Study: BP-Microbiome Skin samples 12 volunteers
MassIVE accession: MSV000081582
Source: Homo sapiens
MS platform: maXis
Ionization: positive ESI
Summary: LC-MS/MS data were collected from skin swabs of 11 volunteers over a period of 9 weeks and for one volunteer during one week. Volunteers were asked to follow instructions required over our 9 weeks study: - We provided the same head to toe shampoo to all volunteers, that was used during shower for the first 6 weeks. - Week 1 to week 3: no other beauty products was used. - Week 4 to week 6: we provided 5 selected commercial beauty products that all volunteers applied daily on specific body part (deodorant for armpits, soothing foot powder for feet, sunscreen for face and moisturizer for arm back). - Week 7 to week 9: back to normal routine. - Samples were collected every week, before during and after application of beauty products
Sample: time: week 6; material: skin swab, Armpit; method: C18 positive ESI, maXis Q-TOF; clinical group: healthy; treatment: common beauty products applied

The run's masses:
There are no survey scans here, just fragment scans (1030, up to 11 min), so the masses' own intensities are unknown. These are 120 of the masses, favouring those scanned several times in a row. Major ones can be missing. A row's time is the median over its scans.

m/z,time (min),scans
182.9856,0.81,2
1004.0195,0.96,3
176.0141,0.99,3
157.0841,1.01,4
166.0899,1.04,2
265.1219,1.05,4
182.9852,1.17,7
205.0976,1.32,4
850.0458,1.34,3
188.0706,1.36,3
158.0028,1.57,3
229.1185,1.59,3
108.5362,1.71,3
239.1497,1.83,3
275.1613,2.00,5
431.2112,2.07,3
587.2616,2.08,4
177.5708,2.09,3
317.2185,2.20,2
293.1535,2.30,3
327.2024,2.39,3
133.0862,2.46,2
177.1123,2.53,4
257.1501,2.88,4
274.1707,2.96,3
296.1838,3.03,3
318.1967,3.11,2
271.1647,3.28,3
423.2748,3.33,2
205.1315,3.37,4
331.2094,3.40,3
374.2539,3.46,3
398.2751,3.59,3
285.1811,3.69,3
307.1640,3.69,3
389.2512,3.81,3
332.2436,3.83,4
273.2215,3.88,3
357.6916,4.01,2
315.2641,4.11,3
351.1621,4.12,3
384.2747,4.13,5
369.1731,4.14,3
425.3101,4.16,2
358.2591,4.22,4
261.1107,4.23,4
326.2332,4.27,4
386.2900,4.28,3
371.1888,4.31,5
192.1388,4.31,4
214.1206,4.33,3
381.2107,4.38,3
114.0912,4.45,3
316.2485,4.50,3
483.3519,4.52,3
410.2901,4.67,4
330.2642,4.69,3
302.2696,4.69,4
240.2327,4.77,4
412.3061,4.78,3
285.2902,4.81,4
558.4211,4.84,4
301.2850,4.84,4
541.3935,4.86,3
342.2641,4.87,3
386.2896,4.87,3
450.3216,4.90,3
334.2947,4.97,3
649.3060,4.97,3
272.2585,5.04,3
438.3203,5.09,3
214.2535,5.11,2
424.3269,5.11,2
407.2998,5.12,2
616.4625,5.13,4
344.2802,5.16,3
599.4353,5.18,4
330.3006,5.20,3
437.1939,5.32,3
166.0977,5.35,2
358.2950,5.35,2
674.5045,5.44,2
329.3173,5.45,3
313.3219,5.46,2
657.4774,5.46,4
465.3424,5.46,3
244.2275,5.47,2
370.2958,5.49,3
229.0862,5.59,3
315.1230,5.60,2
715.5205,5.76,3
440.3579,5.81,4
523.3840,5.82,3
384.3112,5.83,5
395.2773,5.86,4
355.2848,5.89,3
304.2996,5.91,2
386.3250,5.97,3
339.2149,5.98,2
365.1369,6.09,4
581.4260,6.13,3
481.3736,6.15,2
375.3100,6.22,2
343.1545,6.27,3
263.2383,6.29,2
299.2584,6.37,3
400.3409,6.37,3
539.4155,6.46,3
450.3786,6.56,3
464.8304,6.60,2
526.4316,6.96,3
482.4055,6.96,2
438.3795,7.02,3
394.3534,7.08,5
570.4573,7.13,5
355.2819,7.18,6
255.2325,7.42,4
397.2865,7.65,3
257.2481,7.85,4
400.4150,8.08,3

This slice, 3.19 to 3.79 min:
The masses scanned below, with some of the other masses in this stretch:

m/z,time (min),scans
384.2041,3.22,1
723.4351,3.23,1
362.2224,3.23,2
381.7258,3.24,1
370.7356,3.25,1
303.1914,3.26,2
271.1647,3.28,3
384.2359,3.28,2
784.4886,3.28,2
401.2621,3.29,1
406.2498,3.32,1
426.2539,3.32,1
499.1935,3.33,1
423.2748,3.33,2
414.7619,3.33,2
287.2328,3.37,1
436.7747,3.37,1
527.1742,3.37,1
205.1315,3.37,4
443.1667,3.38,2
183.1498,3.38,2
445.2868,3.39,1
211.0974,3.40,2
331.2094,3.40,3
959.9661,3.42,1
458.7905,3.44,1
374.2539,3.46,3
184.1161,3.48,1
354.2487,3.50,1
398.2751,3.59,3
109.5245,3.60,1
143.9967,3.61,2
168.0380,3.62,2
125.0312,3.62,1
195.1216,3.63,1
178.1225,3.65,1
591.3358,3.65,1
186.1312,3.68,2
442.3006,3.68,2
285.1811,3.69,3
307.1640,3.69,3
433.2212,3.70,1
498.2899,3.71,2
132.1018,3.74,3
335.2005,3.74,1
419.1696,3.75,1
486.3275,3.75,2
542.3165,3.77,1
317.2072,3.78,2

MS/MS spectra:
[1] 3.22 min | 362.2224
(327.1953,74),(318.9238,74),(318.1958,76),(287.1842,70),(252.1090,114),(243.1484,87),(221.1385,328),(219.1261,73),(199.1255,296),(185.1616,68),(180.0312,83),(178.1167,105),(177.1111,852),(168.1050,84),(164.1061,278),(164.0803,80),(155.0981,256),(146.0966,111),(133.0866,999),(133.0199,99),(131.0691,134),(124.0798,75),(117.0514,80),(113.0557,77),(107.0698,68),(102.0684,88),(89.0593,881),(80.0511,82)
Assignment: By mass alone: 146.0966 C10H12N+, 107.0698 C4H11O3+, 89.0593 C4H9O2+. Commonly read as 89.0593 (polyethylene glycol unit), though other structures fit.

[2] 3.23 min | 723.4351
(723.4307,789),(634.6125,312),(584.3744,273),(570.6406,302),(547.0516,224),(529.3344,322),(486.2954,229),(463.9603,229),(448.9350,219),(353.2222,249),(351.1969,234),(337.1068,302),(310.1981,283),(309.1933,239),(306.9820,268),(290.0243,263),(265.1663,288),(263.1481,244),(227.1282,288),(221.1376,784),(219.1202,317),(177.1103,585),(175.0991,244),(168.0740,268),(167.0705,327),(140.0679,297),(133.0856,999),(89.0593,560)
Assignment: [M+H]+ of C32H66O17, probably HO-PEG16-OH, OCCOCCOCCOCCOCCOCCOCCOCCOCCOCCOCCOCCOCCOCCOCCOCCO.
Possible structures for C32H66O17 [M+H]+ (probability):
HO-PEG16-OH, OCCOCCOCCOCCOCCOCCOCCOCCOCCOCCOCCOCCOCCOCCOCCOCCO 0.79
other 0.21
Peaks:
m/z 89.0593 C4H9O2+
m/z 133.0856 C6H13O3+
m/z 167.0705 C9H11O3+
m/z 177.1103 C8H17O4+
m/z 221.1376 C10H21O5+
m/z 227.1282 C12H19O4+
m/z 263.1481 C12H23O6+
m/z 265.1663 C12H25O6+
m/z 309.1933 C14H29O7+
m/z 337.1068 C20H17O5+
m/z 351.1969 C23H27O3+
m/z 723.4307 C32H67O17+ (precursor)

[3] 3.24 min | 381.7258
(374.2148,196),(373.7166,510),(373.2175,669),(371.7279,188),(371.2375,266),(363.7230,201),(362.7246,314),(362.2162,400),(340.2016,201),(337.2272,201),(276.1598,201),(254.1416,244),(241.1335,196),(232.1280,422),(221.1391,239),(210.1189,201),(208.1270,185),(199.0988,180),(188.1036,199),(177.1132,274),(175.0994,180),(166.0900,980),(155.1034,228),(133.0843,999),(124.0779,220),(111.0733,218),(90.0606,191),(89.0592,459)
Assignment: By mass alone: 89.0592 C4H9O2+. Commonly read as 89.0592 (polyethylene glycol unit), though other structures fit.

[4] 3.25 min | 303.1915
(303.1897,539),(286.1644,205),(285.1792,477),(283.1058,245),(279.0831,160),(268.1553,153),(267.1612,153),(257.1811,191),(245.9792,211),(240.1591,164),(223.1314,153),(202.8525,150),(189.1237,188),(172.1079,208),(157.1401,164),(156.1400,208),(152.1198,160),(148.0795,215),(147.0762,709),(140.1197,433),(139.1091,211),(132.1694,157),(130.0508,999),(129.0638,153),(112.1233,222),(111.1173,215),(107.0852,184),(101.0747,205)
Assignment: Likely formula C14H26N2O5 ([M+H]+, ion C14H27N2O5+). Likely class: Carboxylic acids and derivatives.
Peaks:
m/z 107.0852 C8H11+ (loss of C6H16N2O5)
m/z 111.1173 C8H15+ (loss of C6H12N2O5)
m/z 130.0508 C5H8NO3+ (loss of C9H19NO2)
m/z 147.0762 C5H11N2O3+ (loss of C9H16O2)
m/z 189.1237 C8H17N2O3+ (loss of C6H10O2)
m/z 223.1314 C13H19O3+
m/z 240.1591 C13H22NO3+ (loss of CH5NO2)
m/z 268.1553 C14H22NO4+ (loss of H2O + NH3)
m/z 285.1792 C14H25N2O4+ (loss of H2O)
m/z 286.1644 C14H24NO5+ (loss of NH3)
m/z 303.1897 C14H27N2O5+ (precursor)

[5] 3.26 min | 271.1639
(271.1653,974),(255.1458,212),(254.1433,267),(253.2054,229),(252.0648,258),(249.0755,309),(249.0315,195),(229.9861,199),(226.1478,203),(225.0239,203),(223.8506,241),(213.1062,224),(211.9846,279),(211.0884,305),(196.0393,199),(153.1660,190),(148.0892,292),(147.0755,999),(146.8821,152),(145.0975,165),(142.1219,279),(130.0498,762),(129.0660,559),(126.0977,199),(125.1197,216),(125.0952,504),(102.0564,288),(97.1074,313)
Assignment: Ion formula probably C13H23N2O4+.

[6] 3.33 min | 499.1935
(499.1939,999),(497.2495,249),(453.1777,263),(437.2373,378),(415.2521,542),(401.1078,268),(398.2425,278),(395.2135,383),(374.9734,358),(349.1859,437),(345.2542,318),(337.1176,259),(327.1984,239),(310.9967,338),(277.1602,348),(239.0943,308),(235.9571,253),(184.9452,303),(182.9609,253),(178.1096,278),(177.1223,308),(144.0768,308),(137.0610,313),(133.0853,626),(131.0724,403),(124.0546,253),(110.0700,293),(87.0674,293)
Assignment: Ion formula C25H32NaO9+; adduct and structure open. This ion alone may not settle the call. Much of the strong signal is not assigned to this ion.

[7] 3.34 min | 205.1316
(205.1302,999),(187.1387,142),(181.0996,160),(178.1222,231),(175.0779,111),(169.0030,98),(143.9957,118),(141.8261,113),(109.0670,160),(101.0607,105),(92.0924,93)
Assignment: Ion formula probably C10H18N2NaO+. A better scan would help confirm this.

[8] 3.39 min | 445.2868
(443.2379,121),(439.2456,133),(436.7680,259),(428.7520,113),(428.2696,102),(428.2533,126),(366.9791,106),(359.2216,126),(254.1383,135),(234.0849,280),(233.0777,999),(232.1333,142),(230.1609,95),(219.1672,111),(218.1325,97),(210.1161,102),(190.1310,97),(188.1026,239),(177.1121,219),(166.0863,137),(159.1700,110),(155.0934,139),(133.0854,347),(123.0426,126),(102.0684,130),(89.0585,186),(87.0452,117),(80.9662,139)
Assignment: By mass alone: 89.0585 C4H9O2+, 87.0452 C4H7O2+. Commonly read as 89.0585 (polyethylene glycol unit), though other structures fit.

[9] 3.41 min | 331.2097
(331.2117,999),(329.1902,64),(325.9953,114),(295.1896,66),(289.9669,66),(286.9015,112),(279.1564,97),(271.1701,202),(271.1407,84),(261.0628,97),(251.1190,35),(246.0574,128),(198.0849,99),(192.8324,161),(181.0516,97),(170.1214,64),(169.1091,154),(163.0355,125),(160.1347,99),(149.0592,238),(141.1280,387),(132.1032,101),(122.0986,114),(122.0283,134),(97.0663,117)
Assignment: Mass differences fit 2 H2O to 295.1896. By mass alone: 132.1032 C6H14NO2+.

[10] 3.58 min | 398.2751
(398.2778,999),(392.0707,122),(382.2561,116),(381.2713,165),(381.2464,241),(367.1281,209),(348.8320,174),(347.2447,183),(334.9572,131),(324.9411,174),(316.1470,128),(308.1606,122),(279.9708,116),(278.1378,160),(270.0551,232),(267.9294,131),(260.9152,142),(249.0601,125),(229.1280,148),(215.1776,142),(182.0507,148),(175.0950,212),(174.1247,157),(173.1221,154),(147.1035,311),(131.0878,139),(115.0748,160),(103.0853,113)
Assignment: Mass differences fit NH3 to 381.2464. By mass alone: 103.0853 C4H11N2O+.

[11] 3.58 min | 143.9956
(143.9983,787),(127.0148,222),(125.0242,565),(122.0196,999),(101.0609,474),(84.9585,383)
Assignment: Not annotated.

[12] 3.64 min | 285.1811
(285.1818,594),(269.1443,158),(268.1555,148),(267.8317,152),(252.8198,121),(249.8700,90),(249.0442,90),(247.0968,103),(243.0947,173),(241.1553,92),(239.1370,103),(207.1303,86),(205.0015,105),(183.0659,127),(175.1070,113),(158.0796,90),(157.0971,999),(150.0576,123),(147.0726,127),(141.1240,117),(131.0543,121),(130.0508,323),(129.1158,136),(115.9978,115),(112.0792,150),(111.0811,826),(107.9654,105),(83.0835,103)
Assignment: Likely formula C14H24N2O4 ([M+H]+, ion C14H25N2O4+).
Peaks:
m/z 111.0811 C7H11O+ (loss of C7H14N2O3)
m/z 115.9978 C3H2NO4+ (loss of C11H23N)
m/z 130.0508 C5H8NO3+ (loss of C9H17NO)
m/z 157.0971 C7H13N2O2+ (loss of C7H12O2)
m/z 158.0796 C7H12NO3+ (loss of C7H13NO)
m/z 175.1070 C7H15N2O3+ (loss of C7H10O)
m/z 183.0659 C9H11O4+ (loss of C5H14N2)
m/z 239.1370 C12H19N2O3+ (loss of C2H6O)
m/z 241.1553 C12H21N2O3+ (loss of C2H4O)
m/z 268.1555 C14H22NO4+ (loss of NH3)
m/z 285.1818 C14H25N2O4+ (precursor)

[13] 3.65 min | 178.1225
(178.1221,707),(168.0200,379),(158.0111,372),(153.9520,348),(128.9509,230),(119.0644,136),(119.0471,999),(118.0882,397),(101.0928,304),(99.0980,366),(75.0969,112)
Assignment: Ion formula C11H16NO+; adduct and structure open. A better scan would help confirm this. Much of the strong signal is not assigned to this ion.

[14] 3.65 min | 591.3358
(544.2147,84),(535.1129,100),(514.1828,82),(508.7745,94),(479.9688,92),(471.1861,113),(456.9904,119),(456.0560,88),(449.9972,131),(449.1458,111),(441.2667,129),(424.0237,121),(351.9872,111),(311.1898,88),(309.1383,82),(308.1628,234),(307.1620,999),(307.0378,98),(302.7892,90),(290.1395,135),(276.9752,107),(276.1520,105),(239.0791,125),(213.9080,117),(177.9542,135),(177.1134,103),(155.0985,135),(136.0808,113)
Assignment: Elutes with scan 12, and the two masses fit one molecule, C14H24N2O4, as [M+H]+ there and [2M+Na]+ here. The ion is then C28H48N4NaO8+.
Peaks:
m/z 276.1520 C9H23N3NaO5+
m/z 290.1395 C16H20NO4+
m/z 311.1898 C11H27N4O6+

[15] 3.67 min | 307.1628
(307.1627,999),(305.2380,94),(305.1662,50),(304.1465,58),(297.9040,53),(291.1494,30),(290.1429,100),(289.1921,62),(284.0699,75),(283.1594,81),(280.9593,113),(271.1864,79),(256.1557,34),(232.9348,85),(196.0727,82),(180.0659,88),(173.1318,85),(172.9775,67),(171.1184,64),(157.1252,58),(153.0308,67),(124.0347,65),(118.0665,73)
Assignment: Comes out with scan 12, and together they fit one molecule, C14H24N2O4, as [M+H]+ there and [M+Na]+ here. That would make the ion C14H24N2NaO4+.

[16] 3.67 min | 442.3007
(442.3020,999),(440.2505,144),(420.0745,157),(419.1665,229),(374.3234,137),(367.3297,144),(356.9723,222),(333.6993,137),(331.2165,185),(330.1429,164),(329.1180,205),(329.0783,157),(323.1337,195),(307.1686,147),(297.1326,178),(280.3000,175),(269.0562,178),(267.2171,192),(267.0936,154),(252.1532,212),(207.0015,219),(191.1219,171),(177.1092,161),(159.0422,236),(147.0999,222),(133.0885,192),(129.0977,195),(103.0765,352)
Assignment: Ion formula probably C20H44NO9+. The call may need more than this one scan. Much of the strong signal is not assigned to this ion.

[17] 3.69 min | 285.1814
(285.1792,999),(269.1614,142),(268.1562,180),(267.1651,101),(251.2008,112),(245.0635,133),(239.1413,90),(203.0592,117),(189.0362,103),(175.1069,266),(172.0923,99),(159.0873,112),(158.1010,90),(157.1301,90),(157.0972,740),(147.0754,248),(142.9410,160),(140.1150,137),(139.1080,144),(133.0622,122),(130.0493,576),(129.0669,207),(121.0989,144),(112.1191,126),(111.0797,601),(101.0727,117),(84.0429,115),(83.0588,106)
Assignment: Likely formula C14H24N2O4 ([M+H]+, ion C14H25N2O4+). Likely class: Carboxylic acids and derivatives.
Peaks:
m/z 83.0588 C4H7N2+
m/z 84.0429 C4H6NO+
m/z 111.0797 C7H11O+ (loss of C7H14N2O3)
m/z 129.0669 C5H9N2O2+ (loss of C9H16O2)
m/z 130.0493 C5H8NO3+ (loss of C9H17NO)
m/z 147.0754 C5H11N2O3+ (loss of C9H14O)
m/z 157.0972 C7H13N2O2+ (loss of C7H12O2)
m/z 175.1069 C7H15N2O3+ (loss of C7H10O)
m/z 268.1562 C14H22NO4+ (loss of NH3)
m/z 285.1792 C14H25N2O4+ (precursor)

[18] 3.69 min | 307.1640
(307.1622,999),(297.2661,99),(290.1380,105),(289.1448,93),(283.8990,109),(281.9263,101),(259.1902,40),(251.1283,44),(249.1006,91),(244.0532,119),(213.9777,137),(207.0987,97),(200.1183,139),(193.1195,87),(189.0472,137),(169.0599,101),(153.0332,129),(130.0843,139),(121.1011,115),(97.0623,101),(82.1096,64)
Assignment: Elutes with scan 12, and together they fit one molecule, C14H24N2O4, as [M+H]+ there and [M+Na]+ here. The ion is then C14H24N2NaO4+.

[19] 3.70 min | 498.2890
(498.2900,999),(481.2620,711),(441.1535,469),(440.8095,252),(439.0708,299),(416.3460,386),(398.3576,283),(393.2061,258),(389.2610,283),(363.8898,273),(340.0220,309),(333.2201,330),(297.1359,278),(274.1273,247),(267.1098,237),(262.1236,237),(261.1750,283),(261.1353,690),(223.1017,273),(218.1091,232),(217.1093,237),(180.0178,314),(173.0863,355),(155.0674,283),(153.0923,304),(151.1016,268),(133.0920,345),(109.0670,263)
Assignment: Ion formula C22H44NO11+; adduct and structure open. A better scan would help confirm this. Much of the strong signal is not assigned to this ion.

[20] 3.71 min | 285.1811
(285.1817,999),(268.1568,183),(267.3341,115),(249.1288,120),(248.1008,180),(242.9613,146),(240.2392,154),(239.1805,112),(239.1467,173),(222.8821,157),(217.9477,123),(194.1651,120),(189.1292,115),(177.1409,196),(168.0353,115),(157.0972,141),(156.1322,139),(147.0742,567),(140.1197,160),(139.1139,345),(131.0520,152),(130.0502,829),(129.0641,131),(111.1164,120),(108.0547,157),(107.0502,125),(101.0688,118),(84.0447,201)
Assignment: Likely formula C14H24N2O4 ([M+H]+, ion C14H25N2O4+).

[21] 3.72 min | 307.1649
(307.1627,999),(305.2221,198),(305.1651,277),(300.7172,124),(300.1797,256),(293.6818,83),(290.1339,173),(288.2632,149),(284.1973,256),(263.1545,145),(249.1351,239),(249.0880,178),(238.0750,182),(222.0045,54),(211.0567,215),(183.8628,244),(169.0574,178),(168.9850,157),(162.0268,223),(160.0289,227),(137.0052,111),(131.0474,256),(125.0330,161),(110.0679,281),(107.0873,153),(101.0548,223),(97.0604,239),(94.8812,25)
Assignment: Elutes with scan 12, and together they fit one molecule, C14H24N2O4, as [M+H]+ there and [M+Na]+ here. That would make the ion C14H24N2NaO4+.

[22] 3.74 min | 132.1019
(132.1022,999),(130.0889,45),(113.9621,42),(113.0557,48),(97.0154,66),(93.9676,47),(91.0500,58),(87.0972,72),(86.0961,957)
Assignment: Tentatively Leucine, CC(C)CC(N)C(=O)O or a related isomer (C6H13NO2, [M+H]+). Likely class: Carboxylic acids and derivatives. A better scan would help confirm this.
Peaks:
m/z 86.0961 C5H12N+ (loss of CH2O2)
m/z 132.1022 C6H14NO2+ (precursor)

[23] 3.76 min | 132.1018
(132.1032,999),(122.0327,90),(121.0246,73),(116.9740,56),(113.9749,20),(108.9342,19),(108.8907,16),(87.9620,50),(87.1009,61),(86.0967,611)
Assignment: Likely formula C6H13NO2 ([M+H]+, ion C6H14NO2+). Likely class: Carboxylic acids and derivatives. A better scan would help confirm this.
Possible structures for C6H13NO2 [M+H]+ (probability):
Leucine, CC(C)CC(N)C(=O)O 0.45
Isoleucine, CCC(C)C(N)C(=O)O 0.06
other 0.49
Peaks:
m/z 86.0967 C5H12N+ (loss of CH2O2)
m/z 132.1032 C6H14NO2+ (precursor)

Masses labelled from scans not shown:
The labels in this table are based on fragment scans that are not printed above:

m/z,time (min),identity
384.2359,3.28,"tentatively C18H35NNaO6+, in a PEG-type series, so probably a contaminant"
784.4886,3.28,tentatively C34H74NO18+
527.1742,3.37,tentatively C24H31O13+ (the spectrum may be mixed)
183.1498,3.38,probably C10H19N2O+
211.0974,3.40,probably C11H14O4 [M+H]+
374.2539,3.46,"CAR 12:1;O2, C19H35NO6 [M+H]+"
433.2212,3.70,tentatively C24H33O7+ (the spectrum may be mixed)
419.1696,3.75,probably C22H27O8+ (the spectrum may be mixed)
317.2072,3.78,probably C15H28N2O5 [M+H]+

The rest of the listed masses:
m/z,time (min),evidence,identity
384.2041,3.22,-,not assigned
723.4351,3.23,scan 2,"likely HO-PEG16-OH, C32H66O17 [M+H]+, usually a lab contaminant"
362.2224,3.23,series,"likely a PEG-type polymer or detergent, in a series with steps of C2H4O"
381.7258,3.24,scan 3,not assigned
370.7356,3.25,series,"likely a PEG-type polymer or detergent, in a series with steps of C2H4O"
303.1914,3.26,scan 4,probably C14H26N2O5 [M+H]+
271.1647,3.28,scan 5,tentatively C13H23N2O4+
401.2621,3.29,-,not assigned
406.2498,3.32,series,"likely a PEG-type polymer or detergent, in a series with steps of C2H4O"
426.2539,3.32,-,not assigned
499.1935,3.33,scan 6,probably C25H32NaO9+ (the spectrum may be mixed)
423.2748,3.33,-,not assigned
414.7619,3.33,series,"likely a PEG-type polymer or detergent, in a series with steps of C2H4O"
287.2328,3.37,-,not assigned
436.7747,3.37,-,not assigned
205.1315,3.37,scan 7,tentatively C10H18N2NaO+
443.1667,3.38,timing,probably [2M+Na]+ of the molecule that gives 211.0974 (C11H14O4)
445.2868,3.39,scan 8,not assigned
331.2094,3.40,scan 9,not assigned
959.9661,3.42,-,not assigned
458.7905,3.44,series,"likely a PEG-type polymer or detergent, in a series with steps of C2H4O"
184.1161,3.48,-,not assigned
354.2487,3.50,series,"likely a PEG-type polymer or detergent, in a series with steps of C2H4O"
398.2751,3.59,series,"likely a PEG-type polymer or detergent, in a series with steps of C2H4O"
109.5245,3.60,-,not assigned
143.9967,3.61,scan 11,not assigned
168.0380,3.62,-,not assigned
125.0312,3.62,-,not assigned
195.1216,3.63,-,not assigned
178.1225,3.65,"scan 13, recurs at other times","probably C11H16NO+ (the spectrum may be mixed) (perhaps background, or a peak's tail)"
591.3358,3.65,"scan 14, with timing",probably [2M+Na]+ of the molecule that gives 285.1811 (C14H24N2O4)
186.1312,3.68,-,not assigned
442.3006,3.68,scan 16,"tentatively C20H44NO9+ (the spectrum may be mixed), in a PEG-type series, so probably a contaminant"
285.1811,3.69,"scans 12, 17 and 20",probably C14H24N2O4 [M+H]+
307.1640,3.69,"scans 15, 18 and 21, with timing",probably [M+Na]+ of the molecule that gives 285.1811 (C14H24N2O4)
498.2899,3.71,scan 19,probably C22H44NO11+ (the spectrum may be mixed)
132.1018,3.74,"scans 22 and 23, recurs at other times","tentatively Leucine or an isomer, C6H13NO2 [M+H]+ (perhaps background, or a peak's tail)"
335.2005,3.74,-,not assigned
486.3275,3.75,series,"likely a PEG-type polymer or detergent, in a series with steps of C2H4O"
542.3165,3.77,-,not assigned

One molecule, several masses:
- At 3.40 min, 2 masses probably come from one molecule, C11H14O4: 211.0974 [M+H]+ and 443.1667 [2M+Na]+.
- At 3.69 min, 3 masses probably come from one molecule, C14H24N2O4: 285.1811 [M+H]+, 307.1640 [M+Na]+ and 591.3358 [2M+Na]+.